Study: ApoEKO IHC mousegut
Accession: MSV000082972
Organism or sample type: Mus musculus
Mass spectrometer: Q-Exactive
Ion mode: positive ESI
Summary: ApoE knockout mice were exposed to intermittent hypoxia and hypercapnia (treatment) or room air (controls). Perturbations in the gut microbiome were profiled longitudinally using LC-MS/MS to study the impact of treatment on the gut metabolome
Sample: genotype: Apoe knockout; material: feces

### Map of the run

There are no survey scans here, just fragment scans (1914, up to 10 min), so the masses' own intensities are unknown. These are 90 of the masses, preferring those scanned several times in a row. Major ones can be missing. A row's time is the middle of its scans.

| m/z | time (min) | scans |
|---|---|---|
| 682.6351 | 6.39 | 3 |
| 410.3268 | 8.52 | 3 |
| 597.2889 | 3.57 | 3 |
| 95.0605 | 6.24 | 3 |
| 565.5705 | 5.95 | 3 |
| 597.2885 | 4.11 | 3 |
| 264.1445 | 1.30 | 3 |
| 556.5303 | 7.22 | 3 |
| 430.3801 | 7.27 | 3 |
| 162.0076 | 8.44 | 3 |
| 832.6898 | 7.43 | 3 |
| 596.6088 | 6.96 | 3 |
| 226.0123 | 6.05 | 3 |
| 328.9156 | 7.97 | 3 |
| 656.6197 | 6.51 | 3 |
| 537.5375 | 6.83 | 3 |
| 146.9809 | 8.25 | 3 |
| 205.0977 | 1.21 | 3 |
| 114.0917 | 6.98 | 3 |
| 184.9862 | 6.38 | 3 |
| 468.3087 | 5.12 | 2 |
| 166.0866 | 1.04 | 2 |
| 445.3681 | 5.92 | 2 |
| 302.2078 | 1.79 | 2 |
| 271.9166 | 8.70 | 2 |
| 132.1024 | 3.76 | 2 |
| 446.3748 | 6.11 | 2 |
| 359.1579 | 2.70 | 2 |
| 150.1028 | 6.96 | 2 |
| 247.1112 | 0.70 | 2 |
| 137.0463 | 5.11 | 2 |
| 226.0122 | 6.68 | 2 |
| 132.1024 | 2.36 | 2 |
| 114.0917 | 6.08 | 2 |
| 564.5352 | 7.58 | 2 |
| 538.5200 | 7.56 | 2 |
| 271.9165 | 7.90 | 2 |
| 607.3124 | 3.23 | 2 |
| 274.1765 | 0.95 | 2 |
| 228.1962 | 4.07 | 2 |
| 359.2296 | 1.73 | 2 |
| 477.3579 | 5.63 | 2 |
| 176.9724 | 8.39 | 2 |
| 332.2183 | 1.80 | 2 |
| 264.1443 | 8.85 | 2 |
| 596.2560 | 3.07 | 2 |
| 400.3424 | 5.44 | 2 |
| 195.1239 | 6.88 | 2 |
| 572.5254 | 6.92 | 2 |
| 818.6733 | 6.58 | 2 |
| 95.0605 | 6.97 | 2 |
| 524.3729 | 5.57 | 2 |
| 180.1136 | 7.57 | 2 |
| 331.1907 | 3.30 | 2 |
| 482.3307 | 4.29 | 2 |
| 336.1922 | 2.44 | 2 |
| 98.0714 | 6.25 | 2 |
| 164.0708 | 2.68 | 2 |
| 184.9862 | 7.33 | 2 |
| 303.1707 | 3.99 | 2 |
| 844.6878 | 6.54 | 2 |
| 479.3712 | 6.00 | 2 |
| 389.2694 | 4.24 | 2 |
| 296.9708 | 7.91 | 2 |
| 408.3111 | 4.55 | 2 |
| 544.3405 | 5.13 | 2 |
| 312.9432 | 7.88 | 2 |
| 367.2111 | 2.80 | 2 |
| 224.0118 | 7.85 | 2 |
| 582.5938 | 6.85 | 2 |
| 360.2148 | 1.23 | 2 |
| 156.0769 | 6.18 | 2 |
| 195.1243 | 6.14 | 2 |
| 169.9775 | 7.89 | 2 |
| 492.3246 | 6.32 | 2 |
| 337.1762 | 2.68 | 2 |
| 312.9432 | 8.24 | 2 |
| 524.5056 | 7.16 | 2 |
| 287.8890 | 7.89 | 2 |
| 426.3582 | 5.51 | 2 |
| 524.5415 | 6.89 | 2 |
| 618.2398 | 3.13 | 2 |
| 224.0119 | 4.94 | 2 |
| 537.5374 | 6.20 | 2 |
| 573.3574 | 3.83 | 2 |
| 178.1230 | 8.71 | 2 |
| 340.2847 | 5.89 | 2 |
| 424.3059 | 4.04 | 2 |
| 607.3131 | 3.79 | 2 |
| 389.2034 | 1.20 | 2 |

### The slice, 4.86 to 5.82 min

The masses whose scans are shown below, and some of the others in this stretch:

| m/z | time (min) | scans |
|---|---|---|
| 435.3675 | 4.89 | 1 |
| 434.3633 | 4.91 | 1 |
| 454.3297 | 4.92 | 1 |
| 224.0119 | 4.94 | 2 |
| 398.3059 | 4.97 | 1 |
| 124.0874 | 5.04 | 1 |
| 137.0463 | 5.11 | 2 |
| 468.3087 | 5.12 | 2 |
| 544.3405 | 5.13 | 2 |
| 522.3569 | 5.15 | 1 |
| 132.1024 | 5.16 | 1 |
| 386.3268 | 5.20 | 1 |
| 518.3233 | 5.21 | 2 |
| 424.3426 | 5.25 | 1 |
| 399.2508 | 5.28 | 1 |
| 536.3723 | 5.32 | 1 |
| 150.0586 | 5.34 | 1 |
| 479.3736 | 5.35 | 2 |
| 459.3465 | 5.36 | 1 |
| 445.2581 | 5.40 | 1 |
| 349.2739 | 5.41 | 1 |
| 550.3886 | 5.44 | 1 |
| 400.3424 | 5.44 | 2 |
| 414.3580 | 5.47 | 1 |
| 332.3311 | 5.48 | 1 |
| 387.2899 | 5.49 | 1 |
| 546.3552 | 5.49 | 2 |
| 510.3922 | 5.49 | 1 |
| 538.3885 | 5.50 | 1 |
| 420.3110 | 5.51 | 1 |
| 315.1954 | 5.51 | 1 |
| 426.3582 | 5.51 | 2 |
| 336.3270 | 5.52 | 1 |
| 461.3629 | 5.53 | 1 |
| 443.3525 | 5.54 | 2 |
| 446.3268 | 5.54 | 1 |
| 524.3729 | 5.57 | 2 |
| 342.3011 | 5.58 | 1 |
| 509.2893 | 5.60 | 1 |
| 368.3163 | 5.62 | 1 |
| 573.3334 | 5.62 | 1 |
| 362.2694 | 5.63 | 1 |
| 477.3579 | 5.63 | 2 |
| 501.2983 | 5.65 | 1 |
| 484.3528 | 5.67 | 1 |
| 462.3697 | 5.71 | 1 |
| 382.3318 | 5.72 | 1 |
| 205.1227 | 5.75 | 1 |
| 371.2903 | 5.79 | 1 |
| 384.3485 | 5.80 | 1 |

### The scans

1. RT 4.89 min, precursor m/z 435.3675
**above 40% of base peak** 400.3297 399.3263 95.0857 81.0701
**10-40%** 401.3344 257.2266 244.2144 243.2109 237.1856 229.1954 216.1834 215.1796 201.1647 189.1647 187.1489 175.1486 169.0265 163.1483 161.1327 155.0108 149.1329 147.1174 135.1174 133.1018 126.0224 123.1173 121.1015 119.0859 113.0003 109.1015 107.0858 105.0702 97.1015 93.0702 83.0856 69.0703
Ion formula probably C27H48NO3+. What was isolated is the M+1 isotope of that ion. Confidence 0.73.

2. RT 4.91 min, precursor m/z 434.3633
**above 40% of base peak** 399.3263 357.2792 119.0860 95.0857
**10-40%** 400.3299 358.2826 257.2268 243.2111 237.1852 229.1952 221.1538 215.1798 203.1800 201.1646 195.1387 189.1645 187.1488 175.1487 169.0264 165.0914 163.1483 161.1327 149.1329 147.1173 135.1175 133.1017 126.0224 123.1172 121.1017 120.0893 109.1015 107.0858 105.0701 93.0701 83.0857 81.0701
Ion formula C27H48NO3+; adduct and structure open. Confidence 0.97. Class: Steroids and steroid derivatives. This scan alone may not settle the call.
Assigned peaks: 81.0701: C6H9+; 83.0857: C6H11+; 93.0701: C7H9+; 95.0857: C7H11+; 105.0701: C8H9+; 107.0858: C8H11+; 109.1015: C8H13+; 119.0860: C9H11+; 121.1017: C9H13+; 123.1172: C9H15+; 133.1017: C10H13+; 135.1175: C10H15+; 147.1173: C11H15+; 149.1329: C11H17+; 161.1327: C12H17+; 163.1483: C12H19+; 165.0914: C10H13O2+; 175.1487: C13H19+; 187.1488: C14H19+; 189.1645: C14H21+; 195.1387: C12H19O2+; 201.1646: C15H21+; 203.1800: C15H23+; 215.1798: C16H23+; 221.1538: C14H21O2+; 229.1952: C17H25+; 237.1852: C15H25O2+; 243.2111: C18H27+; 257.2268: C19H29+; 357.2792: C24H37O2+; 399.3263: C27H43O2+ (H2O + NH3 lost)

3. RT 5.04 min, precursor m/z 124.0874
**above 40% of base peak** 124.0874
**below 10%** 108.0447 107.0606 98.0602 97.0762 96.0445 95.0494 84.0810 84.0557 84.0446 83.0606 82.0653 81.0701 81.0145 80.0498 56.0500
Ion formula C6H10N3+; adduct and structure open. Confidence 1.00. Class: Diazines.
Assigned peaks: 56.0500: C3H6N+ (C3H4N2 lost); 80.0498: C5H6N+ (CH4N2 lost); 82.0653: C5H8N+ (CH2N2 lost); 83.0606: C4H7N2+ (C2H3N lost); 84.0557: C3H6N3+ (C3H4 lost); 84.0810: C5H10N+ (CN2 lost); 97.0762: C5H9N2+ (HCN lost); 107.0606: C6H7N2+ (NH3 lost); 124.0874: precursor

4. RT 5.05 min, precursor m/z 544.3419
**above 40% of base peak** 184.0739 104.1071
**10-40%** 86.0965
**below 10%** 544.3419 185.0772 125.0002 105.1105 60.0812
[M+H]+ of LPC 20:4, C28H50NO7P (rule-based lipid annotation). The chain is known only by its carbons and double bonds.
Assigned peaks: 60.0812: C3H10N+; 86.0965: C5H12N+; 104.1071: C5H14NO+; 125.0002: C2H6O4P+; 184.0739: C5H15NO4P+; 544.3419: precursor

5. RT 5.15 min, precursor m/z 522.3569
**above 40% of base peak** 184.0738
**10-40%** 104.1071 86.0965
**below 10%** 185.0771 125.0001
Lipid: LPC 18:1 (C26H52NO7P, [M+H]+).
Assigned peaks: 86.0965: C5H12N+; 104.1071: C5H14NO+; 125.0001: C2H6O4P+; 184.0738: C5H15NO4P+

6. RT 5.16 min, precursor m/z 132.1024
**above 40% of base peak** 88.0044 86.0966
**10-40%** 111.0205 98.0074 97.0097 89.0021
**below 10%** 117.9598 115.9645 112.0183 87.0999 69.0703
Ion C6H14NO2+, likely [M+H]+ of C6H13NO2; structure open. Much of the strong signal is not assigned to this ion.

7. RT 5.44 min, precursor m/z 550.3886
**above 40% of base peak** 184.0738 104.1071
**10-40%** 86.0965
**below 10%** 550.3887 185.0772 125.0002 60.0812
Level 3: LPC 20:1 | C28H56NO7P | [M+H]+.
Assigned peaks: 60.0812: C3H10N+; 86.0965: C5H12N+; 104.1071: C5H14NO+; 125.0002: C2H6O4P+; 184.0738: C5H15NO4P+; 550.3887: precursor

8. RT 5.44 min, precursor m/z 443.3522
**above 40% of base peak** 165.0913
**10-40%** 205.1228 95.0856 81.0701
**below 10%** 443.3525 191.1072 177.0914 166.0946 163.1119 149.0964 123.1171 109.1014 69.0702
Ion formula C29H47O3+; adduct and structure open. Confidence 1.00. Class: Prenol lipids.
Assigned peaks: 69.0702: C5H9+; 81.0701: C6H9+; 95.0856: C7H11+; 109.1014: C8H13+; 123.1171: C9H15+; 149.0964: C10H13O+; 163.1119: C11H15O+; 165.0913: C10H13O2+; 177.0914: C11H13O2+; 191.1072: C12H15O2+; 205.1228: C13H17O2+; 443.3525: precursor

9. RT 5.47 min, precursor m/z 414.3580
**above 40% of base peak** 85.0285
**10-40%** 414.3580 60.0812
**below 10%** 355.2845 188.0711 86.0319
Level 3: CAR 17:0 | C24H47NO4 | [M+H]+.
Assigned peaks: 60.0812: C3H10N+; 85.0285: C4H5O2+; 355.2845: C21H39O4+ (C3H9N lost); 414.3580: precursor

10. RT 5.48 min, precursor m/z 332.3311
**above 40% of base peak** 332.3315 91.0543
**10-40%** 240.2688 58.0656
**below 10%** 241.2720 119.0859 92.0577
[M]+ of C23H42N: Benzyl-dimethyl-tetradecylammonium, CCCCCCCCCCCCCC[N+](C)(C)Cc1ccccc1, or an isomer much like it. Confidence 0.96. Class: Benzene and substituted derivatives.
Assigned peaks: 58.0656: C3H8N+; 91.0543: C7H7+; 119.0859: C9H11+; 240.2688: C16H34N+ (C7H8 lost); 332.3315: precursor

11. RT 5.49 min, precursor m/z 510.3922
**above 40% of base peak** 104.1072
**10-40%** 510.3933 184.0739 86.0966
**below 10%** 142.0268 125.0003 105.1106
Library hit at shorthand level: LPC O-18:0 | C26H56NO6P | [M+H]+. Class: ether lysophosphatidylcholine.
Assigned peaks: 86.0966: C5H12N+; 104.1072: C5H14NO+; 125.0003: C2H6O4P+; 184.0739: C5H15NO4P+; 510.3933: precursor

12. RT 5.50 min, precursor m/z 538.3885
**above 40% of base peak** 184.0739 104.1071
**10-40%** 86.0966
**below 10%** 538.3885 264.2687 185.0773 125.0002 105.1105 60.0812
Level 3: LPC 19:0 | C27H56NO7P | [M+H]+.
Assigned peaks: 60.0812: C3H10N+; 86.0966: C5H12N+; 104.1071: C5H14NO+; 125.0002: C2H6O4P+; 184.0739: C5H15NO4P+; 264.2687: C18H34N+; 538.3885: precursor

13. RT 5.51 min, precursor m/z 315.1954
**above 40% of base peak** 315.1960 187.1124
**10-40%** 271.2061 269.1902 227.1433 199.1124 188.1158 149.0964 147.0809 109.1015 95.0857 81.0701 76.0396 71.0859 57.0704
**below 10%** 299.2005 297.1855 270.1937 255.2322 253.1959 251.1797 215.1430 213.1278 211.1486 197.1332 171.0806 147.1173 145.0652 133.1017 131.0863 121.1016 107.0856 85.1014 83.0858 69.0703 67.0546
Ion formula C20H27O3+; adduct and structure open. Confidence 0.97. Class: Prenol lipids.
Assigned peaks: 57.0704: C4H9+; 67.0546: C5H7+; 69.0703: C5H9+; 71.0859: C5H11+; 81.0701: C6H9+; 83.0858: C6H11+; 85.1014: C6H13+; 95.0857: C7H11+; 107.0856: C8H11+; 109.1015: C8H13+; 121.1016: C9H13+; 131.0863: C10H11+; 133.1017: C10H13+; 145.0652: C10H9O+; 147.0809: C10H11O+; 147.1173: C11H15+; 149.0964: C10H13O+; 171.0806: C12H11O+; 187.1124: C13H15O+; 197.1332: C15H17+; 199.1124: C14H15O+; 211.1486: C16H19+; 213.1278: C15H17O+; 215.1430: C15H19O+; 227.1433: C16H19O+ (C4H8O2 lost); 251.1797: C19H23+ (CH2O2 + H2O lost); 253.1959: C19H25+ (CH2O3 lost); 269.1902: C19H25O+ (CH2O2 lost); 271.2061: C19H27O+ (CO2 lost); 297.1855: C20H25O2+ (H2O lost); 315.1960: precursor

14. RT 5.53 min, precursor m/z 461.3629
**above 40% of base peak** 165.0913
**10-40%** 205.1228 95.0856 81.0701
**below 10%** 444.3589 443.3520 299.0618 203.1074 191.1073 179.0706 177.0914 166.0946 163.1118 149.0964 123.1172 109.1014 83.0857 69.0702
Ion formula C29H49O4+; adduct and structure open. Confidence 1.00. Class: Prenol lipids.
Assigned peaks: 69.0702: C5H9+; 81.0701: C6H9+; 83.0857: C6H11+; 95.0856: C7H11+; 109.1014: C8H13+; 123.1172: C9H15+; 149.0964: C10H13O+; 163.1118: C11H15O+; 165.0913: C10H13O2+; 177.0914: C11H13O2+; 179.0706: C10H11O3+; 191.1073: C12H15O2+; 203.1074: C13H15O2+; 205.1228: C13H17O2+; 443.3520: C29H47O3+ (H2O lost)

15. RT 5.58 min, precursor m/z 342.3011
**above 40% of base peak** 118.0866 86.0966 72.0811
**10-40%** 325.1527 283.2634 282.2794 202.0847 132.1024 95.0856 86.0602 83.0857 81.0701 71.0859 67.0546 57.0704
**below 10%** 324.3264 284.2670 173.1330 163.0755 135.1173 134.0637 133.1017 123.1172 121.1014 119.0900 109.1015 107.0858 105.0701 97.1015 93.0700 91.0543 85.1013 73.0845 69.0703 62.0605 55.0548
Tentatively 2-(pentadecanoylamino)pentanoic acid, CCCCCCCCCCCCCCC(=O)NC(CCC)C(=O)O or a related isomer (C20H39NO3, [M+H]+). Confidence 0.52. Class: Carboxylic acids and derivatives.
Assigned peaks: 55.0548: C4H7+; 57.0704: C4H9+; 62.0605: C2H8NO+; 67.0546: C5H7+; 69.0703: C5H9+; 71.0859: C5H11+; 72.0811: C4H10N+; 81.0701: C6H9+; 83.0857: C6H11+; 85.1013: C6H13+; 86.0602: C4H8NO+; 86.0966: C5H12N+; 91.0543: C7H7+; 93.0700: C7H9+; 95.0856: C7H11+; 97.1015: C7H13+; 105.0701: C8H9+; 107.0858: C8H11+; 109.1015: C8H13+; 118.0866: C5H12NO2+; 121.1014: C9H13+; 123.1172: C9H15+; 132.1024: C6H14NO2+; 133.1017: C10H13+; 135.1173: C10H15+; 173.1330: C13H17+; 282.2794: C18H36NO+ (C2H4O2 lost); 283.2634: C18H35O2+ (C2H5NO lost)

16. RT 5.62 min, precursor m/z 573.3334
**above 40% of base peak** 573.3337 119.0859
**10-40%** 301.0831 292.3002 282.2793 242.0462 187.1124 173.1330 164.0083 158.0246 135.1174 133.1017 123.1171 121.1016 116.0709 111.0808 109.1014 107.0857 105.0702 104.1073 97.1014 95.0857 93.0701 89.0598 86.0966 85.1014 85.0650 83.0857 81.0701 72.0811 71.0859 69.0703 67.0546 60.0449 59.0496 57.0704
Low-mass fragments fit 173.1330 C13H17+, 135.1174 C10H15+, 133.1017 C10H13+, 123.1171 C9H15+, 121.1016 C9H13+, 119.0859 C9H11+, 116.0709 C5H10NO2+, 111.0808 C7H11O+, 109.1014 C8H13+, 107.0857 C8H11+, 105.0702 C8H9+, 104.1073 C5H14NO+, 97.1014 C7H13+, 95.0857 C7H11+, 93.0701 C7H9+, 89.0598 C4H9O2+, 86.0966 C5H12N+, 85.1014 C6H13+, 85.0650 C5H9O+, 83.0857 C6H11+, 81.0701 C6H9+, 72.0811 C4H10N+, 71.0859 C5H11+, 69.0703 C5H9+, 67.0546 C5H7+, 60.0449 C2H6NO+, 59.0496 C3H7O+, 57.0704 C4H9+. Tentative formulas, best first: C35H45N2O5+, score 0.35. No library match.

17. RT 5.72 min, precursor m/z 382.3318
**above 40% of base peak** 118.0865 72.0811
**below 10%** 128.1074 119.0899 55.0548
A weak lead: FA 18:1 amide of valine, C23H43NO3, [M+H]+. Confidence 0.60.
Assigned peaks: 55.0548: C4H7+; 72.0811: C4H10N+; 118.0865: C5H12NO2+; 128.1074: C7H14NO+

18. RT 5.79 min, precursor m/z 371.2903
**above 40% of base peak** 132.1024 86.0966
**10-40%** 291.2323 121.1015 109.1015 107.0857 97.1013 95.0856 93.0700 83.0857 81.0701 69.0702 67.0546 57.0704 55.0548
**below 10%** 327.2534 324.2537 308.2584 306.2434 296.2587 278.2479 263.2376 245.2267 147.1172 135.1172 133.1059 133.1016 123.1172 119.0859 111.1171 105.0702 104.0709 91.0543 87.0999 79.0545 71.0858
Tentative formulas, best first: C20H39N2O4+, score 0.79. If right, neutral C20H38N2O4, [M+H]+. Assuming C20H39N2O4+: assigned product ions: 327.2534 C19H35O4+, 324.2537 C19H34NO3+, 308.2584 C19H34NO2+, 306.2434 C19H32NO2+, 296.2587 C18H34NO2+, 291.2323 C19H31O2+, 278.2479 C18H32NO+, 263.2376 C18H31O+, 245.2267 C18H29+, 147.1172 C11H15+, 135.1172 C10H15+, 133.1016 C10H13+, 132.1024 C6H14NO2+, 123.1172 C9H15+, 121.1015 C9H13+, 119.0859 C9H11+, 111.1171 C8H15+, 109.1015 C8H13+, 107.0857 C8H11+, 105.0702 C8H9+, 104.0709 C4H10NO2+, 97.1013 C7H13+, 95.0856 C7H11+, 93.0700 C7H9+, 91.0543 C7H7+, 86.0966 C5H12N+, 83.0857 C6H11+, 81.0701 C6H9+, 79.0545 C6H7+, 71.0858 C5H11+, 69.0702 C5H9+, 67.0546 C5H7+, 57.0704 C4H9+, 55.0548 C4H7+. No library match.

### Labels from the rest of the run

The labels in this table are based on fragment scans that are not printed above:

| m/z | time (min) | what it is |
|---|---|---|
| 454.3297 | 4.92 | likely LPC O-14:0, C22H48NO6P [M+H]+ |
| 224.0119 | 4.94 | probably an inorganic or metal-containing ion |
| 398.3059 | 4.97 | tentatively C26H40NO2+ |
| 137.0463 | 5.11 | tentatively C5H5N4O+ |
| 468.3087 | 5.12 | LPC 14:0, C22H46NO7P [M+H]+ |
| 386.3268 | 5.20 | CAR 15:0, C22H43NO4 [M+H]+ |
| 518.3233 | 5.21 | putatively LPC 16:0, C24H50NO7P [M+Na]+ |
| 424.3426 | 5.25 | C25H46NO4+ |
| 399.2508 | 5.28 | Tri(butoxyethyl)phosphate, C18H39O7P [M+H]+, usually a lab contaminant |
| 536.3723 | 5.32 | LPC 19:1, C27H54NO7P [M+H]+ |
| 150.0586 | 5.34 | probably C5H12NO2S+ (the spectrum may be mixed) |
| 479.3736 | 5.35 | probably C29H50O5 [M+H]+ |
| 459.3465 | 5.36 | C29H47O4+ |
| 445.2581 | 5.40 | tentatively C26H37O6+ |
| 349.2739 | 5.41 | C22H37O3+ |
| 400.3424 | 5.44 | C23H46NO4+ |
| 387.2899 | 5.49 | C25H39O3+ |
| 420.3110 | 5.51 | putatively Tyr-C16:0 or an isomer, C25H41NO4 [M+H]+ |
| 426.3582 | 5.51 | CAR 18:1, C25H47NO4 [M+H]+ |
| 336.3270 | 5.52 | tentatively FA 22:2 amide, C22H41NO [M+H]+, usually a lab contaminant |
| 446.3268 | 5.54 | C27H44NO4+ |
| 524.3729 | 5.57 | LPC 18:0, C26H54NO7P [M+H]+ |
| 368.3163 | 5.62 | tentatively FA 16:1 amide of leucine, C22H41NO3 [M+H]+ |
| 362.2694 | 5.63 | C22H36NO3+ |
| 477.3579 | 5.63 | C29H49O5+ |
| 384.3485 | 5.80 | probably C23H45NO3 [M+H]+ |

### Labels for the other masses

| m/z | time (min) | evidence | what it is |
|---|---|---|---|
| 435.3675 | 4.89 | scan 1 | perhaps an isotope peak of C27H48NO3+ |
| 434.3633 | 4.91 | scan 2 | probably C27H48NO3+ |
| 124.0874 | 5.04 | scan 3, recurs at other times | C6H10N3+ (perhaps background, or a peak's tail) |
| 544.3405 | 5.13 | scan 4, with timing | LPC 20:4, C28H50NO7P [M+H]+, though it may just be [M+Na]+ of the molecule that gives 522.3569 (LPC 18:1) |
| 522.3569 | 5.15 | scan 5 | LPC 18:1, C26H52NO7P [M+H]+ |
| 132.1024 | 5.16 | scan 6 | probably C6H13NO2 [M+H]+ (the spectrum may be mixed) |
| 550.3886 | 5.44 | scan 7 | LPC 20:1, C28H56NO7P [M+H]+ |
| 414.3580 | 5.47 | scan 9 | CAR 17:0, C24H47NO4 [M+H]+ |
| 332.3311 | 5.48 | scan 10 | Benzyl-dimethyl-tetradecylammonium or an isomer, C23H42N [M]+, usually a lab contaminant |
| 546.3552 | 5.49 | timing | probably [M+Na]+ of the molecule that gives 524.3729 (LPC 18:0) |
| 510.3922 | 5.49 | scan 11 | putatively LPC O-18:0, C26H56NO6P [M+H]+ |
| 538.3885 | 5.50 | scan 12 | LPC 19:0, C27H56NO7P [M+H]+ |
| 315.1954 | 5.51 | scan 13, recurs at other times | C20H27O3+ (perhaps background, or a peak's tail) |
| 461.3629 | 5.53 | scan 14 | C29H49O4+ |
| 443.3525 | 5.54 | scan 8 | C29H47O3+ |
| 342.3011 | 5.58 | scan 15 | tentatively 2-(pentadecanoylamino)pentanoic acid or an isomer, C20H39NO3 [M+H]+ |
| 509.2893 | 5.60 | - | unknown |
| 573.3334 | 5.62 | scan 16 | unknown |
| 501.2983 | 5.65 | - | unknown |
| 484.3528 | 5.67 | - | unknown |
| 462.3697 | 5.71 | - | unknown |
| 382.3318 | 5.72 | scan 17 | tentatively FA 18:1 amide of valine, C23H43NO3 [M+H]+ |
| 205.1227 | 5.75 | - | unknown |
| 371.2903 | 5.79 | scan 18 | unknown |

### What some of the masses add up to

- At 5.57 min, 2 masses probably come from one molecule, LPC 18:0 (C26H54NO7P): 524.3729 [M+H]+ and 546.3552 [M+Na]+.